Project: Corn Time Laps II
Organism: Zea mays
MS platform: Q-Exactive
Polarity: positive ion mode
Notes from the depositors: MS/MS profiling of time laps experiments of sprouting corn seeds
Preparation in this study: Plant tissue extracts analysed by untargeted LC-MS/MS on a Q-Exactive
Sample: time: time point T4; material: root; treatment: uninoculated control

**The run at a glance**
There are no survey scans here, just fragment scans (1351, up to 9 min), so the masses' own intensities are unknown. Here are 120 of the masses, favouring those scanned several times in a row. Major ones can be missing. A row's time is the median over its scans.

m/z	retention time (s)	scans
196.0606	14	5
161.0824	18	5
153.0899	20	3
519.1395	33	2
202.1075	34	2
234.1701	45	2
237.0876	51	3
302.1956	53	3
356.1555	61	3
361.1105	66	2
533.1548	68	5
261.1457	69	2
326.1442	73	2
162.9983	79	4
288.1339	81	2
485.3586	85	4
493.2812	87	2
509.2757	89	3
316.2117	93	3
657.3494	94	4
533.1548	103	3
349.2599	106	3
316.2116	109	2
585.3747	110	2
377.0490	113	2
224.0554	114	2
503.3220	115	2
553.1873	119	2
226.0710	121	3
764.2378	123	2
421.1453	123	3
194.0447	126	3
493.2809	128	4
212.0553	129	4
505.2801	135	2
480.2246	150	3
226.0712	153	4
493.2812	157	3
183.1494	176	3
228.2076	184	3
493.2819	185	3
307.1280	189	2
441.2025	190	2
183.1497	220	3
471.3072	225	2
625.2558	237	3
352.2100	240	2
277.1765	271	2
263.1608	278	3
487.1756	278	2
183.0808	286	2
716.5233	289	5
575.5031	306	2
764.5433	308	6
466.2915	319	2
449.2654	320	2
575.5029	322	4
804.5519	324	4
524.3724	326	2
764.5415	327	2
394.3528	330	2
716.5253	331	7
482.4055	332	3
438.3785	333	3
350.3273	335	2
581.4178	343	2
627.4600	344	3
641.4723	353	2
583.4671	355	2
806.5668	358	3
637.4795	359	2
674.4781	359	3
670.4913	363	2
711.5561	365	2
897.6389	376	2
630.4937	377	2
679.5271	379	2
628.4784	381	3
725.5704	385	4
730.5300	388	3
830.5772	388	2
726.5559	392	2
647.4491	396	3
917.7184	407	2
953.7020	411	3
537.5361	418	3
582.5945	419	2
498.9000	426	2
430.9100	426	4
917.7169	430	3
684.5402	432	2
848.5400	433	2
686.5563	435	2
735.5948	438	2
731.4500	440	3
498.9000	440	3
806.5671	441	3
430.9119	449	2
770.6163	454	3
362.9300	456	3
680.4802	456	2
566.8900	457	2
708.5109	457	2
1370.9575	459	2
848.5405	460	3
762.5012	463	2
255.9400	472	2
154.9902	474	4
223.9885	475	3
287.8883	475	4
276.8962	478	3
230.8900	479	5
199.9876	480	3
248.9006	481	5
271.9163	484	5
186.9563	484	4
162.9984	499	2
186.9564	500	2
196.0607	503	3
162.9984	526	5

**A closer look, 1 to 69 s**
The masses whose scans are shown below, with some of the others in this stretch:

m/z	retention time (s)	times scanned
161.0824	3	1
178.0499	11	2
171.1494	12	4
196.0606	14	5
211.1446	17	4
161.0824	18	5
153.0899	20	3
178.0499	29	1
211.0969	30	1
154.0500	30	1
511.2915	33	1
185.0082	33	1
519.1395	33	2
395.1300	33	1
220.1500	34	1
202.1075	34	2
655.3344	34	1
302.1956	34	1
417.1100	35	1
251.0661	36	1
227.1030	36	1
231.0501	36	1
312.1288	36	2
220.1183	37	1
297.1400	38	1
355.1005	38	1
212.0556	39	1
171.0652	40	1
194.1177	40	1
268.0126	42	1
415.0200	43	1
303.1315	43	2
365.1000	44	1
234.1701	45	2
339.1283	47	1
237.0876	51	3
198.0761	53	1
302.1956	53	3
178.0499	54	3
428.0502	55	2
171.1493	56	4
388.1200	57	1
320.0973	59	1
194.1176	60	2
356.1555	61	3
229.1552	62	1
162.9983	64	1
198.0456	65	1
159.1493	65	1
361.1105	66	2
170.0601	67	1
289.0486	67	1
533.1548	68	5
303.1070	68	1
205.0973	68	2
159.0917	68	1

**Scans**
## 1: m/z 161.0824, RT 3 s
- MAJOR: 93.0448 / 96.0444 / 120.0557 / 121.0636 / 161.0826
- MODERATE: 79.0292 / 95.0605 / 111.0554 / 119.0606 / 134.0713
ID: The ion is C8H9N4+.
Peak formulas, by exact mass:
- 161.0826 = precursor
- 134.0713 = C7H8N3+ (loss of HCN)
- 121.0636 = C6H7N3+•
- 120.0557 = C6H6N3+ (loss of C2H3N)
- 119.0606 = C7H7N2+ (loss of CH2N2)
- 95.0605 = C5H7N2+ (loss of C3H2N2)
- 93.0448 = C5H5N2+ (loss of C3H4N2)
- 79.0292 = C4H3N2+ (loss of C4H6N2)

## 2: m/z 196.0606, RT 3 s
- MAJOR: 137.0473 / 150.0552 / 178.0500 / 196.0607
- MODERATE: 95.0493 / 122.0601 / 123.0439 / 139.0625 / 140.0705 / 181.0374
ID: C9H10NO4+; most likely C9H9NO4 as [M+H]+. No structure assigned.
Peak formulas, by exact mass:
- 196.0607 = precursor
- 178.0500 = C9H8NO3+ (loss of H2O)
- 150.0552 = C8H8NO2+ (loss of CH2O2)
- 140.0705 = C7H10NO2+ (loss of C2O2)
- 137.0473 = C7H7NO2+•
- 123.0439 = C7H7O2+ (loss of C2H3NO2)
- 122.0601 = C7H8NO+ (loss of C2H2O3)
- 95.0493 = C6H7O+
Ranked candidates for C9H9NO4 [M+H]+:
- 2-Hydroxy-7-methoxy-2H-1,4-benzoxazin-3(4H)-one, COc1ccc2c(c1)OC(O)C(=O)N2: 0.55
- something else: 0.45

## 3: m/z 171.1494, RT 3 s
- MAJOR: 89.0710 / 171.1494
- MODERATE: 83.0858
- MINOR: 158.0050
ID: C9H19N2O+; most likely C9H18N2O as [M+H]+. No structure assigned.
Peak formulas, by exact mass:
- 171.1494 = precursor
- 89.0710 = C3H9N2O+ (loss of C6H10)
- 83.0858 = C6H11+ (loss of C3H8N2O)

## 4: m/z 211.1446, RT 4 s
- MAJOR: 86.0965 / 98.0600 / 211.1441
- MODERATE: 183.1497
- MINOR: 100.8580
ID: C11H19N2O2+; most likely C11H18N2O2 as [M+H]+. No structure assigned.
Peak formulas, by exact mass:
- 211.1441 = precursor
- 183.1497 = C10H19N2O+ (loss of CO)
- 98.0600 = C5H8NO+
- 86.0965 = C5H12N+
Ranked candidates for C11H18N2O2 [M+H]+:
- Cyclo(proline-leucine), CC(C)CC1NC(=O)C2CCCN2C1=O: 0.36
- something else: 0.64

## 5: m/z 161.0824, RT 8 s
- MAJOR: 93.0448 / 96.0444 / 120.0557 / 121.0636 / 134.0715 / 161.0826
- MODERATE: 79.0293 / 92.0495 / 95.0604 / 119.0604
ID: The ion is C8H9N4+.
Peak formulas, by exact mass:
- 161.0826 = precursor
- 134.0715 = C7H8N3+ (loss of HCN)
- 121.0636 = C6H7N3+•
- 120.0557 = C6H6N3+ (loss of C2H3N)
- 119.0604 = C7H7N2+ (loss of CH2N2)
- 95.0604 = C5H7N2+ (loss of C3H2N2)
- 93.0448 = C5H5N2+ (loss of C3H4N2)
- 92.0495 = C6H6N+ (loss of C2H3N3)
- 79.0293 = C4H3N2+ (loss of C4H6N2)

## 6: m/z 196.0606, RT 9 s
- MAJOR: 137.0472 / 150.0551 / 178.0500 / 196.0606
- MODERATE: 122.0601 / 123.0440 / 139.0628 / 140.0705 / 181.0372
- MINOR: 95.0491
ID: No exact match. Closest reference: DIBOA, O=C1C(O)Oc2ccccc2N1O ([M+H]+ 182.0448), shifted by +14.0157 (+CH2). (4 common, 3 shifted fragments) Ion C9H10NO4+, neutral C9H9NO4. The link is tentative.
Peak formulas, by exact mass:
- 196.0606 = precursor
- 178.0500 = C9H8NO3+ (loss of H2O)
- 150.0551 = C8H8NO2+ (loss of CH2O2)
- 137.0472 = C7H7NO2+•
- 123.0440 = C7H7O2+ (loss of C2H3NO2)
- 122.0601 = C7H8NO+ (loss of C2H2O3)
- 95.0491 = C6H7O+

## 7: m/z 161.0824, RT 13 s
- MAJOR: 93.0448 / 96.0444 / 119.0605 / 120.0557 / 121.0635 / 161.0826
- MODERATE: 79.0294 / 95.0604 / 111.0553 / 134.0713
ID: The ion is C8H9N4+.
Peak formulas, by exact mass:
- 161.0826 = precursor
- 134.0713 = C7H8N3+ (loss of HCN)
- 121.0635 = C6H7N3+•
- 120.0557 = C6H6N3+ (loss of C2H3N)
- 119.0605 = C7H7N2+ (loss of CH2N2)
- 95.0604 = C5H7N2+ (loss of C3H2N2)
- 93.0448 = C5H5N2+ (loss of C3H4N2)
- 79.0294 = C4H3N2+ (loss of C4H6N2)

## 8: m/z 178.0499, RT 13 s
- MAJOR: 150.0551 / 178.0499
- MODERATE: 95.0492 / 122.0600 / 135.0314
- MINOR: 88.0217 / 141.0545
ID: The ion is C9H8NO3+.
Peak formulas, by exact mass:
- 178.0499 = precursor
- 150.0551 = C8H8NO2+ (loss of CO)
- 122.0600 = C7H8NO+ (loss of C2O2)
- 95.0492 = C6H7O+ (loss of C3HNO2)

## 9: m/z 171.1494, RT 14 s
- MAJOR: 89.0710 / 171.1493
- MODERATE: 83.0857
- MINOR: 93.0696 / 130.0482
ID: C9H19N2O+; most likely C9H18N2O as [M+H]+. No structure assigned.
Peak formulas, by exact mass:
- 171.1493 = precursor
- 89.0710 = C3H9N2O+ (loss of C6H10)
- 83.0857 = C6H11+ (loss of C3H8N2O)

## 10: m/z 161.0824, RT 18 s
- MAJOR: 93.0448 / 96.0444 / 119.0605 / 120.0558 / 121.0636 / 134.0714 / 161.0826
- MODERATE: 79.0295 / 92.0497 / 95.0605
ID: The ion is C8H9N4+.
Peak formulas, by exact mass:
- 161.0826 = precursor
- 134.0714 = C7H8N3+ (loss of HCN)
- 121.0636 = C6H7N3+•
- 120.0558 = C6H6N3+ (loss of C2H3N)
- 119.0605 = C7H7N2+ (loss of CH2N2)
- 95.0605 = C5H7N2+ (loss of C3H2N2)
- 93.0448 = C5H5N2+ (loss of C3H4N2)
- 92.0497 = C6H6N+ (loss of C2H3N3)
- 79.0295 = C4H3N2+ (loss of C4H6N2)

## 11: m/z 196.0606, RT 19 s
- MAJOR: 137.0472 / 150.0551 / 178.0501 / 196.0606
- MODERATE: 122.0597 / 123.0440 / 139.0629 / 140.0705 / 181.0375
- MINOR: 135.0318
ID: C9H10NO4+; most likely C9H9NO4 as [M+H]+. No structure assigned.
Peak formulas, by exact mass:
- 196.0606 = precursor
- 181.0375 = C8H7NO4+•
- 178.0501 = C9H8NO3+ (loss of H2O)
- 150.0551 = C8H8NO2+ (loss of CH2O2)
- 140.0705 = C7H10NO2+ (loss of C2O2)
- 139.0629 = C7H9NO2+•
- 137.0472 = C7H7NO2+•
- 123.0440 = C7H7O2+ (loss of C2H3NO2)
- 122.0597 = C7H8NO+ (loss of C2H2O3)
Ranked candidates for C9H9NO4 [M+H]+:
- 2-Hydroxy-7-methoxy-2H-1,4-benzoxazin-3(4H)-one, COc1ccc2c(c1)OC(O)C(=O)N2: 0.54
- something else: 0.46

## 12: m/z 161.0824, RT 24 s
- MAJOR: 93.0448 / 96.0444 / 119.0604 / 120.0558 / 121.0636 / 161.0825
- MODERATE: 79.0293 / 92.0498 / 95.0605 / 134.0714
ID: The ion is C8H9N4+.
Peak formulas, by exact mass:
- 161.0825 = precursor
- 134.0714 = C7H8N3+ (loss of HCN)
- 121.0636 = C6H7N3+•
- 120.0558 = C6H6N3+ (loss of C2H3N)
- 119.0604 = C7H7N2+ (loss of CH2N2)
- 95.0605 = C5H7N2+ (loss of C3H2N2)
- 93.0448 = C5H5N2+ (loss of C3H4N2)
- 92.0498 = C6H6N+ (loss of C2H3N3)
- 79.0293 = C4H3N2+ (loss of C4H6N2)

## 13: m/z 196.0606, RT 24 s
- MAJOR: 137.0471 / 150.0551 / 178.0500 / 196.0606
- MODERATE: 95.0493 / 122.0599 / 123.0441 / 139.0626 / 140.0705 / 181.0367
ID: C9H10NO4+; most likely C9H9NO4 as [M+H]+. No structure assigned.
Peak formulas, by exact mass:
- 196.0606 = precursor
- 181.0367 = C8H7NO4+•
- 178.0500 = C9H8NO3+ (loss of H2O)
- 150.0551 = C8H8NO2+ (loss of CH2O2)
- 140.0705 = C7H10NO2+ (loss of C2O2)
- 139.0626 = C7H9NO2+•
- 137.0471 = C7H7NO2+•
- 123.0441 = C7H7O2+ (loss of C2H3NO2)
- 122.0599 = C7H8NO+ (loss of C2H2O3)
- 95.0493 = C6H7O+
Ranked candidates for C9H9NO4 [M+H]+:
- 2-Hydroxy-7-methoxy-2H-1,4-benzoxazin-3(4H)-one, COc1ccc2c(c1)OC(O)C(=O)N2: 0.54
- something else: 0.46

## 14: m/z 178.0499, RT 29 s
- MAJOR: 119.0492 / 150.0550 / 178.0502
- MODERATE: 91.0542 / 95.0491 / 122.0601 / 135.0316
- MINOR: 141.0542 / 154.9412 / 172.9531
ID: The ion is C9H8NO3+.
Peak formulas, by exact mass:
- 178.0502 = precursor
- 150.0550 = C8H8NO2+ (loss of CO)
- 135.0316 = C7H5NO2+•
- 122.0601 = C7H8NO+ (loss of C2O2)
- 119.0492 = C8H7O+ (loss of CHNO2)
- 95.0491 = C6H7O+ (loss of C3HNO2)
- 91.0542 = C7H7+ (loss of C2HNO3)

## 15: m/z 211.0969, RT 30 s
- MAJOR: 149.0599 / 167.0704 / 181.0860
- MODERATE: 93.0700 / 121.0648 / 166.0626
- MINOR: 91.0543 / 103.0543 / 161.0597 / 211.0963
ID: The ion is C11H15O4+.
Peak formulas, by exact mass:
- 211.0963 = precursor
- 181.0860 = C10H13O3+ (loss of CH2O)
- 167.0704 = C9H11O3+ (loss of C2H4O)
- 161.0597 = C10H9O2+
- 149.0599 = C9H9O2+ (loss of C2H6O2)
- 121.0648 = C8H9O+ (loss of C3H6O3)
- 93.0700 = C7H9+
- 91.0543 = C7H7+

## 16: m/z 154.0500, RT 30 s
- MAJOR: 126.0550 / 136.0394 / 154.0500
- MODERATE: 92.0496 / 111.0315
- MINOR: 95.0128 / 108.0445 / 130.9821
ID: C7H8NO3+; most likely C7H7NO3 as [M+H]+. No structure assigned.
Peak formulas, by exact mass:
- 154.0500 = precursor
- 136.0394 = C7H6NO2+ (loss of H2O)
- 126.0550 = C6H8NO2+ (loss of CO)
- 111.0315 = C5H5NO2+•
- 108.0445 = C6H6NO+ (loss of CH2O2)
- 92.0496 = C6H6N+ (loss of CH2O3)

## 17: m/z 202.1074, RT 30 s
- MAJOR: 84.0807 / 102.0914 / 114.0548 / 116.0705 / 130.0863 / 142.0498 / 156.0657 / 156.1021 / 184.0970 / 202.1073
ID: The ion is C9H16NO4+.
Peak formulas, by exact mass:
- 202.1073 = precursor
- 184.0970 = C9H14NO3+ (loss of H2O)
- 156.1021 = C8H14NO2+ (loss of CH2O2)
- 156.0657 = C7H10NO3+ (loss of C2H6O)
- 142.0498 = C6H8NO3+ (loss of C3H8O)
- 130.0863 = C6H12NO2+ (loss of C3H4O2)
- 116.0705 = C5H10NO2+ (loss of C4H6O2)
- 114.0548 = C5H8NO2+ (loss of C4H8O2)
- 102.0914 = C5H12NO+
- 84.0807 = C5H10N+

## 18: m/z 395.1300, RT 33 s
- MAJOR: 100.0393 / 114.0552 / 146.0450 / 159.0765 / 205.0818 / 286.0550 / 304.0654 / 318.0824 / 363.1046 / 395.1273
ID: Formula candidates: C14H23N2O11+, score 0.75. If right, neutral C14H22N2O11, [M+H]+. Assuming C14H23N2O11+: fragments: 363.1046 C13H19N2O10+, 318.0824 C12H16NO9+, 304.0654 C11H14NO9+, 286.0550 C11H12NO8+, 205.0818 C7H13N2O5+, 159.0765 C6H11N2O3+, 146.0450 C5H8NO4+, 114.0552 C5H8NO2+, 100.0393 C4H6NO2+. Losses from the precursor: CH4O to 363.1046, C3H9NO2 to 304.0654.

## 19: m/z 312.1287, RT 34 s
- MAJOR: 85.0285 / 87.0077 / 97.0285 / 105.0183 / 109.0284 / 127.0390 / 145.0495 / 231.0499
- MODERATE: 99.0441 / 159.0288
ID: C11H22NO9+; most likely C11H18O9 as [M+NH4]+. No structure assigned.
Peak formulas, by exact mass:
- 231.0499 = C9H11O7+
- 159.0288 = C6H7O5+
- 145.0495 = C6H9O4+
- 127.0390 = C6H7O3+
- 109.0284 = C6H5O2+
- 105.0183 = C3H5O4+
- 99.0441 = C5H7O2+
- 97.0285 = C5H5O2+
- 87.0077 = C3H3O3+
- 85.0285 = C4H5O2+
Ranked candidates for C11H18O9 [M+NH4]+:
- CCOC1OC(COC(=O)CC(=O)O)C(O)C(O)C1O (in silico): 0.19
- something else: 0.81

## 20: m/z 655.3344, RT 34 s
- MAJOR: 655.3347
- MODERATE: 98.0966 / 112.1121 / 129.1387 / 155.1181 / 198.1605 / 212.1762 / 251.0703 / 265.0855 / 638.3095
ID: C34H47N4O9+; most likely C34H46N4O9 as [M+H]+. No structure assigned.
Peak formulas, by exact mass:
- 655.3347 = precursor
- 638.3095 = C34H44N3O9+ (loss of NH3)
- 265.0855 = C17H13O3+
- 251.0703 = C16H11O3+
- 212.1762 = C11H22N3O+
- 198.1605 = C10H20N3O+
- 155.1181 = C8H15N2O+
- 129.1387 = C7H17N2+
- 112.1121 = C7H14N+
- 98.0966 = C6H12N+

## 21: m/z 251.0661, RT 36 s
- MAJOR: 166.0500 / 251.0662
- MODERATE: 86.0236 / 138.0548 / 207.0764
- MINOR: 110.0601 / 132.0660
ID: Tentative composition C11H11N2O5+. May be an in-source fragment.
Peak formulas, by exact mass:
- 251.0662 = precursor
- 207.0764 = C10H11N2O3+ (loss of CO2)
- 166.0500 = C8H8NO3+ (loss of C3H3NO2)
- 138.0548 = C7H8NO2+
- 110.0601 = C6H8NO+
- 86.0236 = C3H4NO2+

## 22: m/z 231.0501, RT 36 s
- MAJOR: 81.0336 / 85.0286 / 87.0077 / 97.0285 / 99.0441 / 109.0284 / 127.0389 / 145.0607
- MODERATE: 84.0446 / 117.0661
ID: The ion is C9H11O7+.
Peak formulas, by exact mass:
- 127.0389 = C6H7O3+
- 109.0284 = C6H5O2+
- 99.0441 = C5H7O2+
- 97.0285 = C5H5O2+
- 87.0077 = C3H3O3+
- 85.0286 = C4H5O2+
- 81.0336 = C5H5O+
Ranked candidates:
- O=C(O)CC(=O)OCC1OC(O)C(O)C(O)C1O as [M+H-2H2O]+: 0.49
- O=C1CC(=O)OC2C(O)C(O)OC(CO1)C2O as [M+H-H2O]+: 0.09
- something else: 0.42

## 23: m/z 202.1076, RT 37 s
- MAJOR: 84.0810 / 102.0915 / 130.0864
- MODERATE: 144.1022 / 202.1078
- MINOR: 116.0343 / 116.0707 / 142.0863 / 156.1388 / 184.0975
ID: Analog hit: a known compound | CCNC(C(=O)O)C(C)OC(C)=O | [M+H]+ | delta +12.0000 | +C. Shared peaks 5, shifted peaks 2. Ion C9H16NO4+, neutral C9H15NO4. The scaffold is a hypothesis.
Peak formulas, by exact mass:
- 202.1078 = precursor
- 184.0975 = C9H14NO3+ (loss of H2O)
- 144.1022 = C7H14NO2+ (loss of C2H2O2)
- 142.0863 = C7H12NO2+ (loss of C2H4O2)
- 130.0864 = C6H12NO2+ (loss of C3H4O2)
- 102.0915 = C5H12NO+
- 84.0810 = C5H10N+

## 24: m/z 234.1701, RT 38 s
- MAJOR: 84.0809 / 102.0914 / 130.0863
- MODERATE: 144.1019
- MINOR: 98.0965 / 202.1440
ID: The ion is C11H24NO4+. Class: Carboxylic acids and derivatives.
Peak formulas, by exact mass:
- 144.1019 = C7H14NO2+ (loss of C4H10O2)
- 130.0863 = C6H12NO2+
- 102.0914 = C5H12NO+
- 84.0809 = C5H10N+

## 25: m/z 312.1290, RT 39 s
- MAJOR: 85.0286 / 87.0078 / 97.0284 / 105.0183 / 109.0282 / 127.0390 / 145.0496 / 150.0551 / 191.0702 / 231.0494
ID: The ion is C11H22NO9+. Class: Organooxygen compounds.
Peak formulas, by exact mass:
- 231.0494 = C9H11O7+
- 150.0551 = C8H8NO2+
- 145.0496 = C6H9O4+
- 127.0390 = C6H7O3+
- 109.0282 = C6H5O2+
- 105.0183 = C3H5O4+
- 97.0284 = C5H5O2+
- 87.0078 = C3H3O3+
- 85.0286 = C4H5O2+

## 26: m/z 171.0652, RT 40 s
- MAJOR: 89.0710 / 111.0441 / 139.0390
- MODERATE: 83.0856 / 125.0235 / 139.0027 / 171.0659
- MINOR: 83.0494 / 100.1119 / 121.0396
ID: C8H11O4+; most likely C8H10O4 as [M+H]+. No structure assigned.
Peak formulas, by exact mass:
- 171.0659 = precursor
- 139.0390 = C7H7O3+ (loss of CH4O)
- 125.0235 = C6H5O3+ (loss of C2H6O)
- 111.0441 = C6H7O2+ (loss of C2H4O2)
- 83.0856 = C6H11+ (loss of C2O4)
- 83.0494 = C5H7O+ (loss of C3H4O3)

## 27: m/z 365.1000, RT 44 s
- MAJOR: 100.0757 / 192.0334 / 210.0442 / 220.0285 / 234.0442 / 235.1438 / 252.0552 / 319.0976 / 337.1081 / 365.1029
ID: Formula candidates: C13H21N2O8S+, score 0.24. Low-mass fragments fit 100.0757 C5H10NO+.

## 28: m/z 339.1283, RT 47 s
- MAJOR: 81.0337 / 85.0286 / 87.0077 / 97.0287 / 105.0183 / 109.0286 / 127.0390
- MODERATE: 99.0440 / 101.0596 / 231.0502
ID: C13H23O10+; most likely C13H22O10 as [M+H]+. No structure assigned.
Peak formulas, by exact mass:
- 127.0390 = C6H7O3+
- 109.0286 = C6H5O2+
- 105.0183 = C3H5O4+
- 101.0596 = C5H9O2+
- 99.0440 = C5H7O2+
- 97.0287 = C5H5O2+
- 87.0077 = C3H3O3+
- 85.0286 = C4H5O2+
- 81.0337 = C5H5O+

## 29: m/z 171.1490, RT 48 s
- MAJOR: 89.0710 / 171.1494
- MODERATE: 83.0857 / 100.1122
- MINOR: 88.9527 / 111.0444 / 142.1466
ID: C9H19N2O+; most likely C9H18N2O as [M+H]+. No structure assigned.
Peak formulas, by exact mass:
- 171.1494 = precursor
- 100.1122 = C6H14N+ (loss of C3H5NO)
- 89.0710 = C3H9N2O+ (loss of C6H10)
- 83.0857 = C6H11+ (loss of C3H8N2O)
Ranked candidates for C9H18N2O [M+H]+:
- 2-amino-N-cyclohexylpropanamide, CC(N)C(=O)NC1CCCCC1: 0.04
- 2-(methylamino)-N-(1-methylcyclopentyl)acetamide, CNCC(=O)NC1(C)CCCC1: 0.04
- 1-Cyclohexyl-3-ethylurea, CCNC(=O)NC1CCCCC1: 0.04
- something else: 0.88

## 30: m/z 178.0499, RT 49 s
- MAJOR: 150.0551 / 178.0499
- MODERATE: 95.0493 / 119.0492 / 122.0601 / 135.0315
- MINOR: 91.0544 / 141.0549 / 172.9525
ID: The ion is C9H8NO3+.
Peak formulas, by exact mass:
- 178.0499 = precursor
- 150.0551 = C8H8NO2+ (loss of CO)
- 122.0601 = C7H8NO+ (loss of C2O2)
- 119.0492 = C8H7O+ (loss of CHNO2)
- 95.0493 = C6H7O+ (loss of C3HNO2)

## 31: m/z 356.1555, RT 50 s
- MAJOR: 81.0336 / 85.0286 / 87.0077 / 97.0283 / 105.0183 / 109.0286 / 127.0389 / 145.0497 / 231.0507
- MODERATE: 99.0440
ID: C13H26NO10+; most likely C13H22O10 as [M+NH4]+. No structure assigned.
Peak formulas, by exact mass:
- 145.0497 = C6H9O4+
- 127.0389 = C6H7O3+
- 109.0286 = C6H5O2+
- 105.0183 = C3H5O4+
- 99.0440 = C5H7O2+
- 97.0283 = C5H5O2+
- 87.0077 = C3H3O3+
- 85.0286 = C4H5O2+
- 81.0336 = C5H5O+

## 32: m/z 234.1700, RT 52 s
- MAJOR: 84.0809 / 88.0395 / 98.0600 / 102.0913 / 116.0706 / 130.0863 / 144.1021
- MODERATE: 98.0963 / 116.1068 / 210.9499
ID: The ion is C11H24NO4+.
Peak formulas, by exact mass:
- 144.1021 = C7H14NO2+ (loss of C4H10O2)
- 130.0863 = C6H12NO2+
- 116.1068 = C6H14NO+
- 116.0706 = C5H10NO2+
- 102.0913 = C5H12NO+
- 98.0963 = C6H12N+
- 98.0600 = C5H8NO+
- 88.0395 = C3H6NO2+
- 84.0809 = C5H10N+

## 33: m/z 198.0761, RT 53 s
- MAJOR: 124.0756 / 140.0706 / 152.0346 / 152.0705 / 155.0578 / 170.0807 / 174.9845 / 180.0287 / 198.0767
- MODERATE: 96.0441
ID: C9H12NO4+; most likely C9H11NO4 as [M+H]+. No structure assigned.
Peak formulas, by exact mass:
- 198.0767 = precursor
- 170.0807 = C8H12NO3+ (loss of CO)
- 155.0578 = C7H9NO3+•
- 152.0705 = C8H10NO2+ (loss of CH2O2)
- 152.0346 = C7H6NO3+ (loss of C2H6O)
- 140.0706 = C7H10NO2+ (loss of C2H2O2)
- 124.0756 = C7H10NO+ (loss of C2H2O3)
- 96.0441 = C5H6NO+

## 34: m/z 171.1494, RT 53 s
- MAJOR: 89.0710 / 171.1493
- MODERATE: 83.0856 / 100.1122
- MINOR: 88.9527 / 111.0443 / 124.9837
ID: C9H19N2O+; most likely C9H18N2O as [M+H]+. No structure assigned.
Peak formulas, by exact mass:
- 171.1493 = precursor
- 100.1122 = C6H14N+ (loss of C3H5NO)
- 89.0710 = C3H9N2O+ (loss of C6H10)
- 83.0856 = C6H11+ (loss of C3H8N2O)
Ranked candidates for C9H18N2O [M+H]+:
- 2-amino-N-cyclohexylpropanamide, CC(N)C(=O)NC1CCCCC1: 0.04
- 2-(methylamino)-N-(1-methylcyclopentyl)acetamide, CNCC(=O)NC1(C)CCCC1: 0.04
- 1-Cyclohexyl-3-ethylurea, CCNC(=O)NC1CCCCC1: 0.04
- something else: 0.88

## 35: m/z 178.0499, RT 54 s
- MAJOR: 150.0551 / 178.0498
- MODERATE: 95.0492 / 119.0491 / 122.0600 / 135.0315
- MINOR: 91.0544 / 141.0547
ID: The ion is C9H8NO3+.
Peak formulas, by exact mass:
- 178.0498 = precursor
- 150.0551 = C8H8NO2+ (loss of CO)
- 135.0315 = C7H5NO2+•
- 122.0600 = C7H8NO+ (loss of C2O2)
- 119.0491 = C8H7O+ (loss of CHNO2)
- 95.0492 = C6H7O+ (loss of C3HNO2)

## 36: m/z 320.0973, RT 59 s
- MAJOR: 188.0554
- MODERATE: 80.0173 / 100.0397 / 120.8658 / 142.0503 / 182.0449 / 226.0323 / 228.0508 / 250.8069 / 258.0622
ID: The ion is best explained as C12H18NO9+.
Peak formulas, by exact mass:
- 258.0622 = C10H12NO7+ (loss of C2H6O2)
- 228.0508 = C9H10NO6+ (loss of C3H8O3)
- 188.0554 = C7H10NO5+
- 182.0449 = C8H8NO4+
- 142.0503 = C6H8NO3+
- 100.0397 = C4H6NO2+

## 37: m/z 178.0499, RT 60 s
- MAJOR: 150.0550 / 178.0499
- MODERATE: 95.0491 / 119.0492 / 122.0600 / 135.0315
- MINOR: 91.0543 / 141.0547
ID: The ion is C9H8NO3+.
Peak formulas, by exact mass:
- 178.0499 = precursor
- 150.0550 = C8H8NO2+ (loss of CO)
- 122.0600 = C7H8NO+ (loss of C2O2)
- 119.0492 = C8H7O+ (loss of CHNO2)
- 95.0491 = C6H7O+ (loss of C3HNO2)

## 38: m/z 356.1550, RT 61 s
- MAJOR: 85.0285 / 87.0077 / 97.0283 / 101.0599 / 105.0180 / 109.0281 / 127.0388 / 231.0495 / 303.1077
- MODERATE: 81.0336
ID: C13H26NO10+; most likely C13H22O10 as [M+NH4]+. No structure assigned.
Peak formulas, by exact mass:
- 303.1077 = C13H19O8+ (loss of 2 H2O + NH3)
- 127.0388 = C6H7O3+
- 109.0281 = C6H5O2+
- 105.0180 = C3H5O4+
- 101.0599 = C5H9O2+
- 97.0283 = C5H5O2+
- 87.0077 = C3H3O3+
- 85.0285 = C4H5O2+
- 81.0336 = C5H5O+

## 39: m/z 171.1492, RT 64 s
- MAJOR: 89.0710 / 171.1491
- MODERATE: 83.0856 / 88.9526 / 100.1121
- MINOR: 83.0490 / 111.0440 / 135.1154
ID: C9H19N2O+; most likely C9H18N2O as [M+H]+. No structure assigned.
Peak formulas, by exact mass:
- 171.1491 = precursor
- 100.1121 = C6H14N+ (loss of C3H5NO)
- 89.0710 = C3H9N2O+ (loss of C6H10)
- 83.0856 = C6H11+ (loss of C3H8N2O)
Ranked candidates for C9H18N2O [M+H]+:
- 2-amino-N-cyclohexylpropanamide, CC(N)C(=O)NC1CCCCC1: 0.04
- 2-(methylamino)-N-(1-methylcyclopentyl)acetamide, CNCC(=O)NC1(C)CCCC1: 0.04
- 1-Cyclohexyl-3-ethylurea, CCNC(=O)NC1CCCCC1: 0.04
- something else: 0.88

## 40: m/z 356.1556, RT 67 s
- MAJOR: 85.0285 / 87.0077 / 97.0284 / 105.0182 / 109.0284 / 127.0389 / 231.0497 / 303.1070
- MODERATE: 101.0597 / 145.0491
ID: C13H26NO10+; most likely C13H22O10 as [M+NH4]+. No structure assigned.
Peak formulas, by exact mass:
- 303.1070 = C13H19O8+ (loss of 2 H2O + NH3)
- 145.0491 = C6H9O4+
- 127.0389 = C6H7O3+
- 109.0284 = C6H5O2+
- 105.0182 = C3H5O4+
- 101.0597 = C5H9O2+
- 97.0284 = C5H5O2+
- 87.0077 = C3H3O3+
- 85.0285 = C4H5O2+

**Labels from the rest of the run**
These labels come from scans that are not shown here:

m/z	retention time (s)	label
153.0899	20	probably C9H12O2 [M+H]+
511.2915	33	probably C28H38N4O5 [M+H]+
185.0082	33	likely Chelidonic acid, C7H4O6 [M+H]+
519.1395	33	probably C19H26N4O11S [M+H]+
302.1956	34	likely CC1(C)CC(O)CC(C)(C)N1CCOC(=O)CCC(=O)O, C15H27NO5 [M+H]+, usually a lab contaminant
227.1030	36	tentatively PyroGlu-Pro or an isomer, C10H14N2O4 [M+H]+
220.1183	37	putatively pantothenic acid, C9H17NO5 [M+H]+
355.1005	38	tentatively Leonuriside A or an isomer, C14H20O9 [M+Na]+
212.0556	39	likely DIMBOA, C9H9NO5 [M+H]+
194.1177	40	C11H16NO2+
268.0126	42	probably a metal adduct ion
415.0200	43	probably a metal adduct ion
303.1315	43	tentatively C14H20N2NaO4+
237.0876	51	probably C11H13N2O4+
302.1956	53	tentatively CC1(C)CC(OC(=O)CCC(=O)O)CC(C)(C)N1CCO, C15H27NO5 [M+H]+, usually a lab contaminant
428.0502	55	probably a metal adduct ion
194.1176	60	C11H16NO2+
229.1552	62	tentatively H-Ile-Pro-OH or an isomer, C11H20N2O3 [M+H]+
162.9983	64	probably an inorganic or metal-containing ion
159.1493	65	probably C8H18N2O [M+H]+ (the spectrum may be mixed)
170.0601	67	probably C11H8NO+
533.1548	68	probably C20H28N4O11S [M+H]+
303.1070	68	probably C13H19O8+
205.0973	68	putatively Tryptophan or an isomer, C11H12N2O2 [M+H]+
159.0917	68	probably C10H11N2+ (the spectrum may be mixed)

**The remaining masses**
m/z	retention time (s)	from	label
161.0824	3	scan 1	C8H9N4+
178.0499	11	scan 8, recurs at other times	C9H8NO3+ (perhaps background, or a peak's tail)
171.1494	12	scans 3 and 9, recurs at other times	probably C9H18N2O [M+H]+ (perhaps background, or a peak's tail)
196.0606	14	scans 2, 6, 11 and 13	probably C9H9NO4 [M+H]+
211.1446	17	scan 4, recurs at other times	probably C11H18N2O2 [M+H]+ (perhaps background, or a peak's tail)
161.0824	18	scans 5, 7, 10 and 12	C8H9N4+
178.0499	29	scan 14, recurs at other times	C9H8NO3+ (perhaps background, or a peak's tail)
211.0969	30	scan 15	C11H15O4+
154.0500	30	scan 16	probably C7H7NO3 [M+H]+
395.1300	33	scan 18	unknown
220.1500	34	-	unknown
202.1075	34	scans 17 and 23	probably C9H15NO4 [M+H]+
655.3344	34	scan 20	probably C34H46N4O9 [M+H]+
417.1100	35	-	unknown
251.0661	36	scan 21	tentatively C11H11N2O5+
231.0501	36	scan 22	C9H11O7+
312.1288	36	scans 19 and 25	probably C11H18O9 [M+NH4]+
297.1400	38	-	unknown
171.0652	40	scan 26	probably C8H10O4 [M+H]+
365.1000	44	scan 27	unknown
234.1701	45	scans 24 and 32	C11H24NO4+
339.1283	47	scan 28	probably C13H22O10 [M+H]+
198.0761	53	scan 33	probably C9H11NO4 [M+H]+
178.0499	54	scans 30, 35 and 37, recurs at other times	C9H8NO3+ (perhaps background, or a peak's tail)
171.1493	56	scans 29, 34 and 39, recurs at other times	probably C9H18N2O [M+H]+ (perhaps background, or a peak's tail)
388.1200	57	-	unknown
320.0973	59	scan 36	C12H18NO9+
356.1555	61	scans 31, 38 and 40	probably C13H22O10 [M+NH4]+
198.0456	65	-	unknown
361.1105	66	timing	probably [M+Na]+ of the molecule that gives 356.1555 (C13H22O10)
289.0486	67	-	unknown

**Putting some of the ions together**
- At 61 s, 2 masses probably come from one molecule, C13H22O10: 356.1555 [M+NH4]+ and 361.1105 [M+Na]+.